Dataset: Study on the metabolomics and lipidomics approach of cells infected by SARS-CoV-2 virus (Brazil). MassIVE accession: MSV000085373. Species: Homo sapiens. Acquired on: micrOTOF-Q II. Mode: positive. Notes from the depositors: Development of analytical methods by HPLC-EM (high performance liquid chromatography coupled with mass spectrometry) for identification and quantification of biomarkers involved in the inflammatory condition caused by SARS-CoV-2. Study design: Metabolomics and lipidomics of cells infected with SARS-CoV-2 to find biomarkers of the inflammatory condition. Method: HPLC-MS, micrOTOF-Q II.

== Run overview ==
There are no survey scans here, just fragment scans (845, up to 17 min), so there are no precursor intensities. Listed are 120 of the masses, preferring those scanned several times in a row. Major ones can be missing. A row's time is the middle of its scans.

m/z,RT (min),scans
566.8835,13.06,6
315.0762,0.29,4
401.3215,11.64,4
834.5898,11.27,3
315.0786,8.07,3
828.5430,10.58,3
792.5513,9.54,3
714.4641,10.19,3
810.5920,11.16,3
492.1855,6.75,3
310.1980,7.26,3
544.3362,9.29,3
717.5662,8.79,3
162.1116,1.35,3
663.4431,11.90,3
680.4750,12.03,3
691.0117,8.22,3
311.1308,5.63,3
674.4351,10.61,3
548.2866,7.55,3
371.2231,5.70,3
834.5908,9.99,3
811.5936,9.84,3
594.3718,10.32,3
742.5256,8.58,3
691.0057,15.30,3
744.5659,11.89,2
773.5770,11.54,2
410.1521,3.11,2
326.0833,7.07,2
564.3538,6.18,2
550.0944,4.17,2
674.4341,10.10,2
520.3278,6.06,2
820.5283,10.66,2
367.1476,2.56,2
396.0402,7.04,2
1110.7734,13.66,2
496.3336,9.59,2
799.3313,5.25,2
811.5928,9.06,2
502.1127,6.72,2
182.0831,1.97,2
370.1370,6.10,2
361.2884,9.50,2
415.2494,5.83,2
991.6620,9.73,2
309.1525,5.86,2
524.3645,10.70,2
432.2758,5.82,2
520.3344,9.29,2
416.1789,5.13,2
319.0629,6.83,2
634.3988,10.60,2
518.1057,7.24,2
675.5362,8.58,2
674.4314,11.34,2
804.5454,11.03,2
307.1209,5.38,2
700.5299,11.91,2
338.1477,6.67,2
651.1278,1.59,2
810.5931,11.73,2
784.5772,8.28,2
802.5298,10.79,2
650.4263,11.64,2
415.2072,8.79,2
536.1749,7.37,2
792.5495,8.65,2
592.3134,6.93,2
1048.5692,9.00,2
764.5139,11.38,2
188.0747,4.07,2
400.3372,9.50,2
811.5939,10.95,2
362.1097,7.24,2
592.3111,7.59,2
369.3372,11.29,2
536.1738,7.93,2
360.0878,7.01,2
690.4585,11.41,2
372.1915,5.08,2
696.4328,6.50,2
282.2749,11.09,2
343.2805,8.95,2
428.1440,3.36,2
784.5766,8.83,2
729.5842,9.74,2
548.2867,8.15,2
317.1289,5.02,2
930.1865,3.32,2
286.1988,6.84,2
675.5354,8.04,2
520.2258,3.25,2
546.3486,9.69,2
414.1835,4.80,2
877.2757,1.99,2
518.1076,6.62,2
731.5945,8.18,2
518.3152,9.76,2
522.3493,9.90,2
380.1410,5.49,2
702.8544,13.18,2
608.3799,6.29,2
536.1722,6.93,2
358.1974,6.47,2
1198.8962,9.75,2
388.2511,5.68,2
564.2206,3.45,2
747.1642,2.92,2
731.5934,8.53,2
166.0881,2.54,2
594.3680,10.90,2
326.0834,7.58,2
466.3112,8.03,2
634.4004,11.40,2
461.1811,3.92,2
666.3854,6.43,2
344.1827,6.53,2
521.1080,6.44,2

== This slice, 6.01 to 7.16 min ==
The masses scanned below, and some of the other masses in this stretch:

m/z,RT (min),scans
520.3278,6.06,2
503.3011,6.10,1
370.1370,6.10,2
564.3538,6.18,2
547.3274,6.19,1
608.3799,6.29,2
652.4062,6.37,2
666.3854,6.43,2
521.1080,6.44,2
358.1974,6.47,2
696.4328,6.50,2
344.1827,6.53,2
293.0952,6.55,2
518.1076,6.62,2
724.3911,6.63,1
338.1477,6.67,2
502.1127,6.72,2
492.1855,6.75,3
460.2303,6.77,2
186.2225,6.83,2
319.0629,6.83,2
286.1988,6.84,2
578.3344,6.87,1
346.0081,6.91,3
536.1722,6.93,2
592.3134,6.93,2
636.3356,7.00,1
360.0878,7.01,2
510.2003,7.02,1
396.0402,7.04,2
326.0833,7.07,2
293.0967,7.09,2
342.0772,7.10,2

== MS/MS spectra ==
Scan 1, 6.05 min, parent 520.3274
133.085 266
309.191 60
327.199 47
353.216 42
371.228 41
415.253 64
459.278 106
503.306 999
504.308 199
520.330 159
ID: [M+NH4]+ of C22H46O12, probably undecaethylene glycol, OCCOCCOCCOCCOCCOCCOCCOCCOCCOCCOCCO. Estimated probability 0.82. Likely class: Organooxygen compounds.
Peaks:
  m/z 133.085 C6H13O3+
  m/z 327.199 C14H31O8+ loss of C8H19NO4
  m/z 371.228 C16H35O9+ loss of C6H15NO3
  m/z 415.253 C18H39O10+ loss of C4H11NO2
  m/z 459.278 C20H43O11+ loss of C2H7NO
  m/z 503.306 C22H47O12+ loss of NH3
  m/z 520.330 C22H50NO12+ (precursor)
Structure candidates for C22H46O12 [M+NH4]+, most likely first:
  82% undecaethylene glycol, OCCOCCOCCOCCOCCOCCOCCOCCOCCOCCOCCO
  18% not listed

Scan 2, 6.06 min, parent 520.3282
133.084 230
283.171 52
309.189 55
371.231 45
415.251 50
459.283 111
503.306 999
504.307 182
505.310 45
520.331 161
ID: Tentative composition C22H50NO12+. This ion alone may not settle the call. Estimated probability 0.67.
Peaks:
  m/z 133.084 C6H13O3+
  m/z 415.251 C18H39O10+ loss of C4H11NO2
  m/z 503.306 C22H47O12+ loss of NH3
  m/z 520.331 C22H50NO12+ (precursor)

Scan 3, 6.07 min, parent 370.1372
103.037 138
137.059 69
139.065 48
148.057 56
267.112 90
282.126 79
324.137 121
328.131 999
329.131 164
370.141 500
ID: Likely formula C16H20FN3O6 ([M+H]+, ion C16H21FN3O6+).

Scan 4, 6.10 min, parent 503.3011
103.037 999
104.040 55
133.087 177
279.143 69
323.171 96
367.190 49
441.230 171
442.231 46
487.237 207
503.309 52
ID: Appears at about the same time as scan 1, and the two masses fit one molecule, C22H46O12, as [M+NH4]+ there and [M+H]+ here. The ion is then C22H47O12+.

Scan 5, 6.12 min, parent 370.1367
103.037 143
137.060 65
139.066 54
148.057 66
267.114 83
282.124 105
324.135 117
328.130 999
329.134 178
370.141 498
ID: Likely formula C16H20FN3O6 ([M+H]+, ion C16H21FN3O6+).

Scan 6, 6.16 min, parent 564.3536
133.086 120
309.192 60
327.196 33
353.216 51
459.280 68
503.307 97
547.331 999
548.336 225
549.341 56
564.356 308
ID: [M+NH4]+ of C24H50O13, probably dodecaethylene glycol, OCCOCCOCCOCCOCCOCCOCCOCCOCCOCCOCCOCCO. Estimated probability 0.80. Likely class: Organooxygen compounds.
Peaks:
  m/z 133.086 C6H13O3+
  m/z 459.280 C20H43O11+ loss of C4H11NO2
  m/z 503.307 C22H47O12+ loss of C2H7NO
  m/z 547.331 C24H51O13+ loss of NH3
  m/z 564.356 C24H54NO13+ (precursor)
Structure candidates for C24H50O13 [M+NH4]+, most likely first:
  80% dodecaethylene glycol, OCCOCCOCCOCCOCCOCCOCCOCCOCCOCCOCCOCCO
  20% not listed

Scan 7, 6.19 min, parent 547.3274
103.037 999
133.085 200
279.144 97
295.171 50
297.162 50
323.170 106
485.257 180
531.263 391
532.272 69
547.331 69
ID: Comes out with scan 6, and together they fit one molecule, C24H50O13, as [M+NH4]+ there and [M+H]+ here. That would make the ion C24H51O13+.

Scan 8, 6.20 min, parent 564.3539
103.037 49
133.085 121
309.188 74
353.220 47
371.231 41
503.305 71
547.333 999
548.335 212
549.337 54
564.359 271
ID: [M+NH4]+ of C24H50O13, probably dodecaethylene glycol, OCCOCCOCCOCCOCCOCCOCCOCCOCCOCCOCCOCCO. Estimated probability 0.80. Likely class: Organooxygen compounds.
Peaks:
  m/z 133.085 C6H13O3+
  m/z 309.188 C14H29O7+
  m/z 503.305 C22H47O12+ loss of C2H7NO
  m/z 547.333 C24H51O13+ loss of NH3
  m/z 564.359 C24H54NO13+ (precursor)
Structure candidates for C24H50O13 [M+NH4]+, most likely first:
  80% dodecaethylene glycol, OCCOCCOCCOCCOCCOCCOCCOCCOCCOCCOCCOCCO
  20% not listed

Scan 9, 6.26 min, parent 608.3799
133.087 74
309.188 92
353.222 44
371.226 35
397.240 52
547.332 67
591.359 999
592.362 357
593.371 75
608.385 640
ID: [M+NH4]+ of C26H54O14, probably HO-PEG13-OH, OCCOCCOCCOCCOCCOCCOCCOCCOCCOCCOCCOCCOCCO. Estimated probability 0.75.
Peaks:
  m/z 309.188 C14H29O7+
  m/z 547.332 C24H51O13+ loss of C2H7NO
  m/z 591.359 C26H55O14+ loss of NH3
  m/z 608.385 C26H58NO14+ (precursor)
Structure candidates for C26H54O14 [M+NH4]+, most likely first:
  75% HO-PEG13-OH, OCCOCCOCCOCCOCCOCCOCCOCCOCCOCCOCCOCCOCCO
  25% not listed

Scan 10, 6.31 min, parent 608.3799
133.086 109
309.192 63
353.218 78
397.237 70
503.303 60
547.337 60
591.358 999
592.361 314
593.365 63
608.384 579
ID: [M+NH4]+ of C26H54O14, probably HO-PEG13-OH, OCCOCCOCCOCCOCCOCCOCCOCCOCCOCCOCCOCCOCCO. Estimated probability 0.75.
Peaks:
  m/z 133.086 C6H13O3+
  m/z 503.303 C22H47O12+ loss of C4H11NO2
  m/z 591.358 C26H55O14+ loss of NH3
  m/z 608.384 C26H58NO14+ (precursor)
Structure candidates for C26H54O14 [M+NH4]+, most likely first:
  75% HO-PEG13-OH, OCCOCCOCCOCCOCCOCCOCCOCCOCCOCCOCCOCCOCCO
  25% not listed

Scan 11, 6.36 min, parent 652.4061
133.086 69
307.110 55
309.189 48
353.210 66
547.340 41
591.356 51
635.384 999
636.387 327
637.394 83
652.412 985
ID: Tentative composition C28H62NO15+. This spectrum alone may not be enough to confirm it. Estimated probability 0.57.
Peaks:
  m/z 133.086 C6H13O3+
  m/z 309.189 C14H29O7+
  m/z 353.210 C23H29O3+
  m/z 591.356 C26H55O14+ loss of C2H7NO
  m/z 635.384 C28H59O15+ loss of NH3
  m/z 652.412 C28H62NO15+ (precursor)
Structure candidates for C28H58O15 [M+NH4]+, most likely first:
  42% HO-PEG14-OH, OCCOCCOCCOCCOCCOCCOCCOCCOCCOCCOCCOCCOCCOCCO
  58% not listed

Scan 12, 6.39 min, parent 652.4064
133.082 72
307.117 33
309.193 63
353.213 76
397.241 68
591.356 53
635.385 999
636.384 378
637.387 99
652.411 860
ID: [M+NH4]+ of C28H58O15, probably HO-PEG14-OH, OCCOCCOCCOCCOCCOCCOCCOCCOCCOCCOCCOCCOCCOCCO. Estimated probability 0.76. Likely class: Organooxygen compounds.
Peaks:
  m/z 353.213 C16H33O8+
  m/z 591.356 C26H55O14+ loss of C2H7NO
  m/z 635.385 C28H59O15+ loss of NH3
  m/z 652.411 C28H62NO15+ (precursor)
Structure candidates for C28H58O15 [M+NH4]+, most likely first:
  76% HO-PEG14-OH, OCCOCCOCCOCCOCCOCCOCCOCCOCCOCCOCCOCCOCCOCCO
  24% not listed

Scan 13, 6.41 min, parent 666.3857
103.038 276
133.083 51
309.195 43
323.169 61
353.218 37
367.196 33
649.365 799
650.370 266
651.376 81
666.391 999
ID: Tentative composition C28H60NO16+. Estimated probability 0.53.
Peaks:
  m/z 103.038 C4H7O3+
  m/z 323.169 C14H27O8+
  m/z 649.365 C28H57O16+ loss of NH3
  m/z 666.391 C28H60NO16+ (precursor)

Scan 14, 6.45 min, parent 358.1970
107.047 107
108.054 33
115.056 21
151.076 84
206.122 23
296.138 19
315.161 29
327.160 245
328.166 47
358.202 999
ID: Tentative composition C21H28NO4+. A better scan would help confirm this.

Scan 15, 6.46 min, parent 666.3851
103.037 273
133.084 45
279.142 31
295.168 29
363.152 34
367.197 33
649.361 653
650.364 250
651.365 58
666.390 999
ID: Tentative composition C28H60NO16+. Estimated probability 0.53.
Peaks:
  m/z 279.142 C12H23O7+
  m/z 295.168 C20H23O2+
  m/z 649.361 C28H57O16+ loss of NH3
  m/z 666.390 C28H60NO16+ (precursor)

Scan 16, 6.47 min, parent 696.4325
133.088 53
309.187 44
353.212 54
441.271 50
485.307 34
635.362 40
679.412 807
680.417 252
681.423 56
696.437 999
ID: [M+NH4]+ of C30H62O16; best candidate, uncertain: HO-PEG15-OH, OCCOCCOCCOCCOCCOCCOCCOCCOCCOCCOCCOCCOCCOCCOCCO. Estimated probability 0.54.
Peaks:
  m/z 309.187 C14H29O7+
  m/z 679.412 C30H63O16+ loss of NH3
  m/z 696.437 C30H66NO16+ (precursor)
Structure candidates for C30H62O16 [M+NH4]+, most likely first:
  54% HO-PEG15-OH, OCCOCCOCCOCCOCCOCCOCCOCCOCCOCCOCCOCCOCCOCCOCCO
  46% not listed

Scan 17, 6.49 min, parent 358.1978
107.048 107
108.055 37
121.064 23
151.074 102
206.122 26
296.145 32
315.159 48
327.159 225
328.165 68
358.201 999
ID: Tentative composition C21H28NO4+. Estimated probability 0.87.
Peaks:
  m/z 107.048 C7H7O+
  m/z 121.064 C8H9O+
  m/z 151.074 C9H11O2+
  m/z 315.159 C19H23O4+ loss of C2H5N
  m/z 327.159 C20H23O4+ loss of CH5N
  m/z 358.201 C21H28NO4+ (precursor)

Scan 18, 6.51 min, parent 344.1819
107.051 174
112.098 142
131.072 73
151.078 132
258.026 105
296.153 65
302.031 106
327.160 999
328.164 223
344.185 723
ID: Tentative composition C20H26NO4+.

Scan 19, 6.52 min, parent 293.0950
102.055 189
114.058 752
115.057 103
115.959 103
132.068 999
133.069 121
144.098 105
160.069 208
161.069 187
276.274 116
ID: [M+H]+ of C10H16N2O8; a weak lead is EDTA, O=C(O)CN(CCN(CC(=O)O)CC(=O)O)CC(=O)O or something close to it.

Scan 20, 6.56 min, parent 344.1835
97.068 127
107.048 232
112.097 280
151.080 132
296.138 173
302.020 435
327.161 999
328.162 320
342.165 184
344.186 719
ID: Tentative composition C20H26NO4+.

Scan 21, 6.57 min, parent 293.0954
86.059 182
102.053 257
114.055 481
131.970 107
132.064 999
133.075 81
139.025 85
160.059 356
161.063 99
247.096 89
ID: [M+H]+ of C10H16N2O8, probably EDTA, O=C(O)CN(CCN(CC(=O)O)CC(=O)O)CC(=O)O. Estimated probability 0.89. Likely class: Carboxylic acids and derivatives.
Peaks:
  m/z 86.059 C4H8NO+
  m/z 114.055 C5H8NO2+ loss of C5H9NO6
  m/z 132.064 C5H10NO3+ loss of C5H7NO5
  m/z 133.075 C8H9N2+
  m/z 160.059 C6H10NO4+ loss of C4H7NO4
Structure candidates for C10H16N2O8 [M+H]+, most likely first:
  89% EDTA, O=C(O)CN(CCN(CC(=O)O)CC(=O)O)CC(=O)O
  11% not listed

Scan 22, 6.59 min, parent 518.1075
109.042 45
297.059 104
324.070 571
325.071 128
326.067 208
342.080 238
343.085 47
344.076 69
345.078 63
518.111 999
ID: [M+H]+ of C24H21ClFN3O7; a weak lead is 1-hydroxymidazolam beta-glucuronide, O=C(O)C1OC(OCc2ncc3n2-c2ccc(Cl)cc2C(c2ccccc2F)=NC3)C(O)C(O)C1O or something close to it. Estimated probability 0.64. Likely class: Benzodiazepines.
Peaks:
  m/z 109.042 C4H10ClO+
  m/z 297.059 C17H11ClFN2+
  m/z 342.080 C18H14ClFN3O+ loss of C6H8O6
  m/z 518.111 C24H22ClFN3O7+ (precursor)

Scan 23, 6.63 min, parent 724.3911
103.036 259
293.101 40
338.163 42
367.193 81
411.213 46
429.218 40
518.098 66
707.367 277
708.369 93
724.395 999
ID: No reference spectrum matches. Ranked ion formulas (unconfirmed): C43H54N3O7+ 0.13. Neutral losses: NH3 to 707.367.

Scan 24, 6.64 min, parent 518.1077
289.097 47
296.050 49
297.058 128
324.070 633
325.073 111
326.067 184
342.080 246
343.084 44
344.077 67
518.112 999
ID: Ion formula C24H22ClFN3O7+; adduct and structure open.

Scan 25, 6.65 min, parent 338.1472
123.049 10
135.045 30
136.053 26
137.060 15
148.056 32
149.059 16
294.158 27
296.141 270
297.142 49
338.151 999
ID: Likely formula C16H20FN3O4 ([M+H]+, ion C16H21FN3O4+).

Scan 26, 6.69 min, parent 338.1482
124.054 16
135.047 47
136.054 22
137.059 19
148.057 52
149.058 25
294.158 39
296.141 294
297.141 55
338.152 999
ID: Likely formula C16H20FN3O4 ([M+H]+, ion C16H21FN3O4+).

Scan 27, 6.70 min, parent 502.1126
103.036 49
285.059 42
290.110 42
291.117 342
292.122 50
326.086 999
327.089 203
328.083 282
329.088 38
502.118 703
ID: [M+H]+ of C24H21ClFN3O6; best candidate, uncertain: Cc1n2c(c[n+]1C1OC(C(=O)[O-])C(O)C(O)C1O)CN=C(c1ccccc1F)c1cc(Cl)ccc1-2. Estimated probability 0.68. Likely class: Benzodiazepines.
Peaks:
  m/z 285.059 C16H11ClFN2+
  m/z 502.118 C24H22ClFN3O6+ (precursor)
Structure candidates for C24H21ClFN3O6 [M+H]+, most likely first:
  68% Cc1n2c(c[n+]1C1OC(C(=O)[O-])C(O)C(O)C1O)CN=C(c1ccccc1F)c1cc(Cl)ccc1-2
  32% not listed

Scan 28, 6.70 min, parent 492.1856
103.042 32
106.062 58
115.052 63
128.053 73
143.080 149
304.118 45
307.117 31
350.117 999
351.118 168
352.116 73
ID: [M+H]+ of C22H29N5O6S, probably CCN1CCN(C(=O)NC(C(=O)NCC2NC(C(=O)O)C(C)(C)S2)c2ccccc2)C(=O)C1=O. Estimated probability 0.74. Likely class: Carboxylic acids and derivatives.
Peaks:
  m/z 128.053 C6H10NS+
  m/z 143.080 C6H11N2O2+
  m/z 352.116 C20H18NO5+
Structure candidates for C22H29N5O6S [M+H]+, most likely first:
  74% CCN1CCN(C(=O)NC(C(=O)NCC2NC(C(=O)O)C(C)(C)S2)c2ccccc2)C(=O)C1=O
  26% not listed

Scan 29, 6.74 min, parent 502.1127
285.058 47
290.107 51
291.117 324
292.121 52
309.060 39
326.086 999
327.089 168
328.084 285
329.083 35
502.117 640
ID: [M+H]+ of C24H21ClFN3O6; best candidate, uncertain: Cc1n2c(c[n+]1C1OC(C(=O)[O-])C(O)C(O)C1O)CN=C(c1ccccc1F)c1cc(Cl)ccc1-2. Estimated probability 0.68. Likely class: Benzodiazepines.
Peaks:
  m/z 285.058 C16H11ClFN2+
  m/z 502.117 C24H22ClFN3O6+ (precursor)
Structure candidates for C24H21ClFN3O6 [M+H]+, most likely first:
  68% Cc1n2c(c[n+]1C1OC(C(=O)[O-])C(O)C(O)C1O)CN=C(c1ccccc1F)c1cc(Cl)ccc1-2
  32% not listed

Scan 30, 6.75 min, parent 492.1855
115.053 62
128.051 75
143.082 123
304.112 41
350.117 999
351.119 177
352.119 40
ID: [M+H]+ of C22H29N5O6S, probably CCN1CCN(C(=O)NC(C(=O)NCC2NC(C(=O)O)C(C)(C)S2)c2ccccc2)C(=O)C1=O. Estimated probability 0.75. Likely class: Carboxylic acids and derivatives.
Peaks:
  m/z 115.053 C9H7+
  m/z 128.051 C6H10NS+
  m/z 143.082 C6H11N2O2+
Structure candidates for C22H29N5O6S [M+H]+, most likely first:
  75% CCN1CCN(C(=O)NC(C(=O)NCC2NC(C(=O)O)C(C)(C)S2)c2ccccc2)C(=O)C1=O
  25% not listed

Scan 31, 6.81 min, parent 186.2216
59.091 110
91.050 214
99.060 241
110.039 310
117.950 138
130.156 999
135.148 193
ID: Ion formula C12H28N+; adduct and structure open. A better scan would help confirm this. Much of the strong signal is not assigned to this ion.

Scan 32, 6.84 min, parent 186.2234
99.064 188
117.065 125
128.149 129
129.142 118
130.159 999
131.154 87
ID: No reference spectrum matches. No formula scored well.

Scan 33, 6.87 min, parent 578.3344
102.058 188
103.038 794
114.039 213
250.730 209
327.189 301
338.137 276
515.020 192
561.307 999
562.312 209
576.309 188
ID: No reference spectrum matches. No formula scored well. Neutral losses: NH3 to 561.307. By mass alone: 103.038 C4H7O3+.

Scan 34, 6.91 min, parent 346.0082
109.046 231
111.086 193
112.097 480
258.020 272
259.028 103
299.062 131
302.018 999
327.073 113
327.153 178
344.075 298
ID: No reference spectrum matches. No formula scored well. Neutral losses: CO2 to 302.018.

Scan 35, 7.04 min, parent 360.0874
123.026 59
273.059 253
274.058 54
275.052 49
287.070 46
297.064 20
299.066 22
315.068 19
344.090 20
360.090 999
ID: Tentative composition C12H19NNaO10+. Estimated probability 0.60.
Peaks:
  m/z 273.059 C11H13O8+
  m/z 287.070 C10H16NaO8+ loss of C2H3NO2
  m/z 315.068 C11H16NaO9+ loss of CH3NO
  m/z 360.090 C12H19NNaO10+ (precursor)

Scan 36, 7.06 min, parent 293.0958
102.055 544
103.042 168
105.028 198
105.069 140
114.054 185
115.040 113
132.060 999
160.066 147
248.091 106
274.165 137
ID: Ion formula C10H17N2O8+; adduct and structure open.

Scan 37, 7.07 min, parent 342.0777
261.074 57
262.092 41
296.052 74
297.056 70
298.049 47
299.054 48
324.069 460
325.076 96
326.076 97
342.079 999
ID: Likely formula C18H13ClFN3O ([M+H]+, ion C18H14ClFN3O+). Estimated probability 0.93. Likely class: Benzodiazepines.
Peaks:
  m/z 296.052 C17H10ClFN2+•
  m/z 297.056 C17H11ClFN2+ loss of CH3NO
  m/z 324.069 C18H12ClFN3+ loss of H2O
  m/z 325.076 C18H13ClFN3+•
  m/z 342.079 C18H14ClFN3O+ (precursor)
Structure candidates for C18H13ClFN3O [M+H]+, most likely first:
  46% 4-hydroxymidazolam, Cc1ncc2n1-c1ccc(Cl)cc1C(c1ccccc1F)=NC2O
  32% alpha-Hydroxymidazolam, OCc1ncc2n1-c1ccc(Cl)cc1C(c1ccccc1F)=NC2
  22% not listed

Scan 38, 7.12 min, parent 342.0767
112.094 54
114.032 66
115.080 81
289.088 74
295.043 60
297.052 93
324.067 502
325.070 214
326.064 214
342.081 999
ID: [M+H]+ of C18H13ClFN3O; probably alpha-Hydroxymidazolam, OCc1ncc2n1-c1ccc(Cl)cc1C(c1ccccc1F)=NC2 or a near isomer.

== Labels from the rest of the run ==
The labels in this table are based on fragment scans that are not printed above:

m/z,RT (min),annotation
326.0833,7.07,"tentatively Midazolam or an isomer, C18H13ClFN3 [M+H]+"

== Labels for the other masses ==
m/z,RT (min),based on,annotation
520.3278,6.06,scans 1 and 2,"likely undecaethylene glycol, C22H46O12 [M+NH4]+, usually a lab contaminant"
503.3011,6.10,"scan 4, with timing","probably [M+H]+ of the molecule that gives 520.3278 (likely undecaethylene glycol), usually a lab contaminant"
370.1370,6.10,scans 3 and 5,probably C16H20FN3O6 [M+H]+
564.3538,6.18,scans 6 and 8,"likely dodecaethylene glycol, C24H50O13 [M+NH4]+, usually a lab contaminant"
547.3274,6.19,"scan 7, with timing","probably [M+H]+ of the molecule that gives 564.3538 (likely dodecaethylene glycol), usually a lab contaminant"
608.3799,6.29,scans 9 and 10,"likely HO-PEG13-OH, C26H54O14 [M+NH4]+, usually a lab contaminant"
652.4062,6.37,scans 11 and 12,"likely HO-PEG14-OH, C28H58O15 [M+NH4]+, usually a lab contaminant"
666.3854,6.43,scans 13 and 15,tentatively C28H60NO16+
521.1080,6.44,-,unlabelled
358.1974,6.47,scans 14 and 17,tentatively C21H28NO4+
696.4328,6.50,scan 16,"tentatively HO-PEG15-OH, C30H62O16 [M+NH4]+, usually a lab contaminant"
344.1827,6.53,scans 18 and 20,tentatively C20H26NO4+
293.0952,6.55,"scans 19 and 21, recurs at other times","likely EDTA, C10H16N2O8 [M+H]+, usually a lab contaminant (perhaps background, or a peak's tail)"
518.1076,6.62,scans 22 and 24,"tentatively 1-hydroxymidazolam beta-glucuronide or an isomer, C24H21ClFN3O7 [M+H]+"
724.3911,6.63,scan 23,unlabelled
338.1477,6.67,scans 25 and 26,probably C16H20FN3O4 [M+H]+
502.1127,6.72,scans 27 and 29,"tentatively Cc1n2c(c[n+]1C1OC(C(=O)[O-])C(O)C(O)C1O)CN=C(c1ccccc1F)c1cc(Cl)ccc1-2, C24H21ClFN3O6 [M+H]+"
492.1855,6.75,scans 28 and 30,"likely CCN1CCN(C(=O)NC(C(=O)NCC2NC(C(=O)O)C(C)(C)S2)c2ccccc2)C(=O)C1=O, C22H29N5O6S [M+H]+"
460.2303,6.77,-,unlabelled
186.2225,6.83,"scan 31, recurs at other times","probably C12H28N+ (the spectrum may be mixed) (perhaps background, or a peak's tail)"
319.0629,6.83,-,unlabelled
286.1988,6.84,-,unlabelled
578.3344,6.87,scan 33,unlabelled
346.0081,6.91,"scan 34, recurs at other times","unlabelled (perhaps background, or a peak's tail)"
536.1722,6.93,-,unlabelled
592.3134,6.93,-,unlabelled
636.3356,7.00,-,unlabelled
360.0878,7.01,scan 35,tentatively C12H19NNaO10+
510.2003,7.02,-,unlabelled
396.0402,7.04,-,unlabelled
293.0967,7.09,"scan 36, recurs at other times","probably C10H17N2O8+ (perhaps background, or a peak's tail)"
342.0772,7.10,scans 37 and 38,"likely alpha-Hydroxymidazolam or an isomer, C18H13ClFN3O [M+H]+"

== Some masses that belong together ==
- At 6.06 min, 2 masses probably come from one molecule, likely undecaethylene glycol (C22H46O12), usually a lab contaminant: 520.3278 [M+NH4]+ and 503.3011 [M+H]+.
- At 6.18 min, 2 masses probably come from one molecule, likely dodecaethylene glycol (C24H50O13), usually a lab contaminant: 564.3538 [M+NH4]+ and 547.3274 [M+H]+.